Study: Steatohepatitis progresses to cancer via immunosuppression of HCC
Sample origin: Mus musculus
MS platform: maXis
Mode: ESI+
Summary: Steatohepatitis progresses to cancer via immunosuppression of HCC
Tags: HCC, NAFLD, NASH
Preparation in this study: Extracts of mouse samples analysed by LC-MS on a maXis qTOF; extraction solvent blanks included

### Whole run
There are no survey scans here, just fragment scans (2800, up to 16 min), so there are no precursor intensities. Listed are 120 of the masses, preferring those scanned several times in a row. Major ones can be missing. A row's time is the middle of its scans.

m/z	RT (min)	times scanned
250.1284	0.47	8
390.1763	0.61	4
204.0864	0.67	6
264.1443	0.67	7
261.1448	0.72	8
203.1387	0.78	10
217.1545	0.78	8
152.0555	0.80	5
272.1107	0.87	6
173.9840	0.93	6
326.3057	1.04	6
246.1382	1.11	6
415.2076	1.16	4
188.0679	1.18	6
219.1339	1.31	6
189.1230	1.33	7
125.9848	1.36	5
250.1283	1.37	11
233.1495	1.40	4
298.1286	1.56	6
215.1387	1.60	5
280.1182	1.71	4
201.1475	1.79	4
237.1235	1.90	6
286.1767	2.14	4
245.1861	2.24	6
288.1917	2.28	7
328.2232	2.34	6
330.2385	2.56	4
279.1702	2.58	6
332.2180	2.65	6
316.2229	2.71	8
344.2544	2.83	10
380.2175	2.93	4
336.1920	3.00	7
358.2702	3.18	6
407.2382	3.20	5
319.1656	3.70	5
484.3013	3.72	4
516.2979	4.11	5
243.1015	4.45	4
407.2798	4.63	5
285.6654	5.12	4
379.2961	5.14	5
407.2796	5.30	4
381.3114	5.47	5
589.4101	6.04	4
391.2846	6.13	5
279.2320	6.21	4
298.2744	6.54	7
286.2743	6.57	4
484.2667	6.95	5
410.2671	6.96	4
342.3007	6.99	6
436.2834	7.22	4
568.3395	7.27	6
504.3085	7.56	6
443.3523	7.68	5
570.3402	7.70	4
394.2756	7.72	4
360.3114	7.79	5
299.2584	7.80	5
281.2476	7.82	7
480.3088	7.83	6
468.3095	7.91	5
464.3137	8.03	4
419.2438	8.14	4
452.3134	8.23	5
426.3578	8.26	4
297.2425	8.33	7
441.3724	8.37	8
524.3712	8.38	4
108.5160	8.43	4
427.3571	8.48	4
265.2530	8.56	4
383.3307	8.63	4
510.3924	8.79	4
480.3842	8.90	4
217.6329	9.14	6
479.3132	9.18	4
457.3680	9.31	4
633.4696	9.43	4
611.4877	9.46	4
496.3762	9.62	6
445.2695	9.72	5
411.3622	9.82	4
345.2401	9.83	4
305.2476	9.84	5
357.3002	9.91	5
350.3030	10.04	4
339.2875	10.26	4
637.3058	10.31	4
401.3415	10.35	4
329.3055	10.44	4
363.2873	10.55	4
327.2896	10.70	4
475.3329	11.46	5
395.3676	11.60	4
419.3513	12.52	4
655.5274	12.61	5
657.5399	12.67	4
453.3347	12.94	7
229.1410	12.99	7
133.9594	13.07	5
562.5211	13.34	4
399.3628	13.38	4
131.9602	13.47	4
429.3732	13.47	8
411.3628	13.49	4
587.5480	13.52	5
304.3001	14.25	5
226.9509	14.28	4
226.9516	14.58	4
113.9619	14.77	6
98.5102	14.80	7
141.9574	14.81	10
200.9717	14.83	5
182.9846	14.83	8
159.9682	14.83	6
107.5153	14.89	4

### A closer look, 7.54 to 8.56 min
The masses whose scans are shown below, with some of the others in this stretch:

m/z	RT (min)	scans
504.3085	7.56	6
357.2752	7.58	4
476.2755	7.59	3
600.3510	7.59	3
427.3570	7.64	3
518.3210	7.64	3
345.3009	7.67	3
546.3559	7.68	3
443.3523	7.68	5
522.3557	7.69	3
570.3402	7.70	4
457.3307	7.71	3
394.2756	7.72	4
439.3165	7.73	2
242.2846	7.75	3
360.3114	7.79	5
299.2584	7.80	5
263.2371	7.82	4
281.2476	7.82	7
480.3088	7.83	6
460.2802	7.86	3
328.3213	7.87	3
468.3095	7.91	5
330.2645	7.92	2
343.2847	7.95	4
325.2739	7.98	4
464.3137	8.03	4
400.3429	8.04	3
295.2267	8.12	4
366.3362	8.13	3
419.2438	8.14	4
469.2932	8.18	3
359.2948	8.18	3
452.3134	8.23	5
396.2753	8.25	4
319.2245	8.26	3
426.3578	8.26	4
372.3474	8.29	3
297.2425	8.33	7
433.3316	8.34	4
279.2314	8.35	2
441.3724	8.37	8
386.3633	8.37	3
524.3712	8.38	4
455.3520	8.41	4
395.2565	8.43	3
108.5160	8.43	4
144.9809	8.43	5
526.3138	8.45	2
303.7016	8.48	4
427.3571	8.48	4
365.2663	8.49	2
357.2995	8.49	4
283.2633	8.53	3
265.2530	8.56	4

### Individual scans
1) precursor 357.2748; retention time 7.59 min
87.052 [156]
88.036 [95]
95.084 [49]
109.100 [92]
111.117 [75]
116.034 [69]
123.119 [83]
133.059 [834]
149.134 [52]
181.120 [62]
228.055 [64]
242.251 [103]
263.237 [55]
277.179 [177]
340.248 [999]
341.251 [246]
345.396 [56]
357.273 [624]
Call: Likely formula C19H36N2O4 ([M+H]+, ion C19H37N2O4+).

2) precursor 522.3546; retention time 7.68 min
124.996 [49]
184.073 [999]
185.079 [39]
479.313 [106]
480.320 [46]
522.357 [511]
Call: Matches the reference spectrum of LPC 18:1: C26H52NO7P, ion [M+H]+. The isomer LPC 18:1 or its isomer PC O-18:1 fits about as well. Belongs to lysophosphatidylcholine.
Peaks:
522.357 precursor
185.079 C9H13O4+
184.073 C5H15NO4P+

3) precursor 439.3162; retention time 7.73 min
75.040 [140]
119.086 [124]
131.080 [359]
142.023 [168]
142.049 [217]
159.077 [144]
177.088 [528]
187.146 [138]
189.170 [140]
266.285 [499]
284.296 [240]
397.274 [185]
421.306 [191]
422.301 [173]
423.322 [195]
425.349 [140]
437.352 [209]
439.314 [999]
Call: By mass alone: 142.049 C6H8NO3+.

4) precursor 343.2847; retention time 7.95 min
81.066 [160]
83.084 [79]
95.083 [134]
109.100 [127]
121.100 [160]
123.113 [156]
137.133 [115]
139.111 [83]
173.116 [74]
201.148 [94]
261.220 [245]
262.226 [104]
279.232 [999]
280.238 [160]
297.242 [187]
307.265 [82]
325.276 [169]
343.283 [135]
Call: Ion formula C20H39O4+; adduct and structure open. Another ion of the same compound would help confirm this. Estimated probability 0.92.
Peaks:
343.283 precursor
297.242 C18H33O3+ loss of C2H6O
279.232 C18H31O2+
261.220 C18H29O+
201.148 C11H21O3+ loss of C9H18O
173.116 C9H17O3+ loss of C11H22O
139.111 C9H15O+

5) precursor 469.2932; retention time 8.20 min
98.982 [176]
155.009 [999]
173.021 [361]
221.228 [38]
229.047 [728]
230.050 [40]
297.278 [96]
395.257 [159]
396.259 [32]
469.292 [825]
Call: [M+H]+ of LPG O-16:1, C22H45O8P. Estimated probability 0.94.
Peaks:
469.292 precursor
297.278 C19H37O2+ loss of C3H9O6P
229.047 C6H14O7P+
173.021 C3H10O6P+
155.009 C3H8O5P+

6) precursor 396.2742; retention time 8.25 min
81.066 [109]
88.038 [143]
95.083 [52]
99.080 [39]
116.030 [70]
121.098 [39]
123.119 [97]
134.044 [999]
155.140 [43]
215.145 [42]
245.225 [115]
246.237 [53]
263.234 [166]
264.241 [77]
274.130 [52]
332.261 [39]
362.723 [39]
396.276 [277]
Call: Likely formula C22H37NO5 ([M+H]+, ion C22H38NO5+). This scan alone may not settle the call. Estimated probability 0.78.
Peaks:
396.276 precursor
245.225 C18H29+ loss of C4H9NO5
134.044 C4H8NO4+
88.038 C3H6NO2+

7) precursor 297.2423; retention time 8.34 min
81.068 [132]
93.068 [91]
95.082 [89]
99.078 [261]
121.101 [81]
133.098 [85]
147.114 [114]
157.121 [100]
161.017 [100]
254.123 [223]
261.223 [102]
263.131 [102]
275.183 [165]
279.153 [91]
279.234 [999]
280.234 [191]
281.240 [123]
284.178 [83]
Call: Ion formula C18H33O3+; adduct and structure open.

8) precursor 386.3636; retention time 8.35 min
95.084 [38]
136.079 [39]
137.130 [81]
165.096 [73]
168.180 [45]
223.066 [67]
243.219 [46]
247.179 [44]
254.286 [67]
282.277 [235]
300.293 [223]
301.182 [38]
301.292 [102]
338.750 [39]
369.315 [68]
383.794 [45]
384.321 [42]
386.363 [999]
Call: Tentative composition C23H48NO3+.

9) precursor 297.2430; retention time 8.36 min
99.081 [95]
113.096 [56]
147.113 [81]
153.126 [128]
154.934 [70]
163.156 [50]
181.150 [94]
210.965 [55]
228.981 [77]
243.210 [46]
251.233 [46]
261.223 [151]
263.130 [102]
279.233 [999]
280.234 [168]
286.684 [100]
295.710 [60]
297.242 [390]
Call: Likely formula C18H32O3 ([M+H]+, ion C18H33O3+).

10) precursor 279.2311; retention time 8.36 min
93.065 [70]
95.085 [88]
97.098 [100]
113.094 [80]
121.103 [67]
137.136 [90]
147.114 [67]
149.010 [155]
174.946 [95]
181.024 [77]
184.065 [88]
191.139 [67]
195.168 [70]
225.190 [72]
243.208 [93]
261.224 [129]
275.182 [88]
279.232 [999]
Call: Tentative composition C18H31O2+.

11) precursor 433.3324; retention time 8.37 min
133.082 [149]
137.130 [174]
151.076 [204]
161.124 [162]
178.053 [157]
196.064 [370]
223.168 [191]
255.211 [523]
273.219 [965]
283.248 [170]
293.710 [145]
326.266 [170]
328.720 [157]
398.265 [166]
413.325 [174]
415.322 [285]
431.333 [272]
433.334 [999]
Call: Mass differences fit HF to 413.325.

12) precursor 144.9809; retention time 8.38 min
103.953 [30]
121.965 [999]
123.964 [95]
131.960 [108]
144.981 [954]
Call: Likely inorganic or metal-containing ion. Estimated probability 0.80.

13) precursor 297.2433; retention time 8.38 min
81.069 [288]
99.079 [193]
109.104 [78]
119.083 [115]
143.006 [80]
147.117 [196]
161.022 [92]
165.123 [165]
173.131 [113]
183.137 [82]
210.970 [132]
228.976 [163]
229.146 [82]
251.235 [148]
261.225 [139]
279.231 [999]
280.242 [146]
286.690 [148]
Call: Ion formula C18H33O3+; adduct and structure open. Estimated probability 0.99.
Peaks:
279.231 C18H31O2+ loss of H2O
251.235 C17H31O+ loss of CH2O2
183.137 C11H19O2+ loss of C7H14O
147.117 C11H15+
99.079 C6H11O+ loss of C12H22O2
81.069 C6H9+

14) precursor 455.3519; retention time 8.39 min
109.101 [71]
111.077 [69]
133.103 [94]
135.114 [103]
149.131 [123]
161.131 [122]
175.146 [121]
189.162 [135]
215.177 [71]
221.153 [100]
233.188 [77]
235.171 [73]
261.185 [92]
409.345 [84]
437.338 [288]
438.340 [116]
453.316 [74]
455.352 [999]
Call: Mass differences fit H2O to 437.338, CH2O2 to 409.345. By mass alone: 161.131 C12H17+, 109.101 C8H13+.

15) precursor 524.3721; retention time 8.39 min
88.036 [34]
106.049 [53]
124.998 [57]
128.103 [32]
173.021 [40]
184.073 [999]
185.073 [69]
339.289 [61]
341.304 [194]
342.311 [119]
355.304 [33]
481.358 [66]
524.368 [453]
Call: Ion formula C26H55NO7P+; adduct and structure open. Estimated probability 1.00. Class: Glycerophospholipids.
Peaks:
524.368 precursor
341.304 C21H41O3+ loss of C5H14NO4P
184.073 C5H15NO4P+
106.049 C3H8NO3+

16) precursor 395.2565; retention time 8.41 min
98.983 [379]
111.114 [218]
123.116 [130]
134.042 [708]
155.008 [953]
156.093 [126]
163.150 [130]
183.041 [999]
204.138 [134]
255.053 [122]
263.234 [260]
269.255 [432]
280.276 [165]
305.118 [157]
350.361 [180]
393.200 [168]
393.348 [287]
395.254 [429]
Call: By mass alone: 123.116 C9H15+.

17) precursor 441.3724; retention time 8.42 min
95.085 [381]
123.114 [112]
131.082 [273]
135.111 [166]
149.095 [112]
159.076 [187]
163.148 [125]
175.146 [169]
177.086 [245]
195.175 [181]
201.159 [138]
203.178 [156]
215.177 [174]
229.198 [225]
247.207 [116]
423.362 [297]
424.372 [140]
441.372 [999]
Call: Ion formula C30H49O2+; adduct and structure open.

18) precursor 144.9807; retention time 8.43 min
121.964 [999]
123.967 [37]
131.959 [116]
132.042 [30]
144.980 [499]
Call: Likely inorganic or metal-containing ion. Estimated probability 0.80.

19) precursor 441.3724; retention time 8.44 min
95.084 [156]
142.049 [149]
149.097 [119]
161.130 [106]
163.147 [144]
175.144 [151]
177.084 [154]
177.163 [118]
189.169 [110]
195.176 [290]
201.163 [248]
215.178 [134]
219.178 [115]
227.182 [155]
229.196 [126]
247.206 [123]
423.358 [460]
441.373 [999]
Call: By mass alone: 163.147 C12H19+, 142.049 C6H8NO3+.

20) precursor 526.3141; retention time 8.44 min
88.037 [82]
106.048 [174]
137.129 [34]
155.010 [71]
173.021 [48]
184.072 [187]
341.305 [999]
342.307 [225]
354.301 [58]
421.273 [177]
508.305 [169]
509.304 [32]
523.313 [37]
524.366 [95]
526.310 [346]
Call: Ion formula C24H49NO9P+; adduct and structure open.

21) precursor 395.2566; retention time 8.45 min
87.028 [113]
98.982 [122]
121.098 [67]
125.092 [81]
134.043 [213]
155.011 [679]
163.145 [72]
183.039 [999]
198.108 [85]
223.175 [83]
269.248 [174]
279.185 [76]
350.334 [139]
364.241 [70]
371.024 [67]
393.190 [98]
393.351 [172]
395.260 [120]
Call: No annotation.

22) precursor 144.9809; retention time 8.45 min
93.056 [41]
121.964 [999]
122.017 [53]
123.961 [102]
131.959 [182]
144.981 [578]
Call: Likely inorganic or metal-containing ion. Estimated probability 0.80.

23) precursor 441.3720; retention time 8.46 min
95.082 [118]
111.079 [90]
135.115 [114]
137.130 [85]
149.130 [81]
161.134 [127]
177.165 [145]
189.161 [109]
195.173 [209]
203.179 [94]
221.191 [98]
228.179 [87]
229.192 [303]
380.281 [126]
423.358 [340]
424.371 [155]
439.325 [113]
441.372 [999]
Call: Likely formula C30H48O2 ([M+H]+, ion C30H49O2+).

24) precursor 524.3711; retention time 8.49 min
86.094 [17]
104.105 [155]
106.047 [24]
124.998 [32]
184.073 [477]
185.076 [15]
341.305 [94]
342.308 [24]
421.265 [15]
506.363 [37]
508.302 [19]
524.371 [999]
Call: lysophosphatidylcholine; LPC 18:0; C26H54NO7P; [M+H]+. The spectrum gives chain length, not branching or attachment site.
Peaks:
524.371 precursor
341.305 C24H39N+•
184.073 C5H15NO4P+
124.998 C2H6O4P+

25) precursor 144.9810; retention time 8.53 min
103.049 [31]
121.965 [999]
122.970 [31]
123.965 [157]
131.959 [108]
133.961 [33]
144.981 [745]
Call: Likely inorganic or metal-containing ion. Estimated probability 0.80.

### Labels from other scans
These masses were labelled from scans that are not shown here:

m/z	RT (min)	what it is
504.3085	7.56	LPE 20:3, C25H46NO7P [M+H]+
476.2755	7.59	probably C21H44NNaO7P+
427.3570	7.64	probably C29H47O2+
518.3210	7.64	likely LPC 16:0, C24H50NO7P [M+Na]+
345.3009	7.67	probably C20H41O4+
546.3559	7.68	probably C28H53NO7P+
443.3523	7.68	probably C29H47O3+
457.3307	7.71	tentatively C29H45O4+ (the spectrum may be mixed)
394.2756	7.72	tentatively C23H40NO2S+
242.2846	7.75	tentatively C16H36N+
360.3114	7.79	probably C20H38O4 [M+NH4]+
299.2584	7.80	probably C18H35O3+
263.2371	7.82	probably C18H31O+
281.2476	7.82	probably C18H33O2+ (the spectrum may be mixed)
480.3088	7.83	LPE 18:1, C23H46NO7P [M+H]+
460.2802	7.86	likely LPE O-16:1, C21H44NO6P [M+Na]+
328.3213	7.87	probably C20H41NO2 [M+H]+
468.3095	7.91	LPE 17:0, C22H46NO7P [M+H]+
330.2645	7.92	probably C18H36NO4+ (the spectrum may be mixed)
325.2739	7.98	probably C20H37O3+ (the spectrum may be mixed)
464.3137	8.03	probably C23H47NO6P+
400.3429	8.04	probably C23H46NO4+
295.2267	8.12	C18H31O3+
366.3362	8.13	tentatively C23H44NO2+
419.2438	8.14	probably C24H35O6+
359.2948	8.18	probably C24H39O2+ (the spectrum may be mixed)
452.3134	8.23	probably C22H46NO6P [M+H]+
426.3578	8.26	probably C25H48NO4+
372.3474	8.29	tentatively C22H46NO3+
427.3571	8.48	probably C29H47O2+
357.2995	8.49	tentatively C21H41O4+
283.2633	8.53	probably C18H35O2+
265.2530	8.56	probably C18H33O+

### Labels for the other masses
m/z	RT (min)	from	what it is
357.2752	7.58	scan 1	probably C19H36N2O4 [M+H]+
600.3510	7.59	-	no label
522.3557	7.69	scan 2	putatively LPC 18:1 or an isomer, C26H52NO7P [M+H]+
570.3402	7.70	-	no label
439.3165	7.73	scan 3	no label
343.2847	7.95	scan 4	probably C20H39O4+
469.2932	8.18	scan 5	LPG O-16:1, C22H45O8P [M+H]+
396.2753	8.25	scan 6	probably C22H37NO5 [M+H]+
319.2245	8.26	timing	probably [M+Na]+ of the molecule that gives 297.2425 (C18H32O3)
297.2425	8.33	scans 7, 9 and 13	probably C18H32O3 [M+H]+
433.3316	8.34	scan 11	no label
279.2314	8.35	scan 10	tentatively C18H31O2+
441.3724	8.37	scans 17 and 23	probably C30H48O2 [M+H]+
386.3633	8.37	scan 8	tentatively C23H48NO3+
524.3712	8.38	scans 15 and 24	LPC 18:0, C26H54NO7P [M+H]+
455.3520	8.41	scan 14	no label
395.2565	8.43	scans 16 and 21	no label
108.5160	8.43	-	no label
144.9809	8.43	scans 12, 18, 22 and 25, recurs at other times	probably an inorganic or metal-containing ion (perhaps background, or a peak's tail)
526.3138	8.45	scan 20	probably C24H49NO9P+
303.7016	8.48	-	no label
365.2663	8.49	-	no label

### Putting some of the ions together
- At 8.33 min, 2 masses probably come from one molecule, C18H32O3: 297.2425 [M+H]+ and 319.2245 [M+Na]+.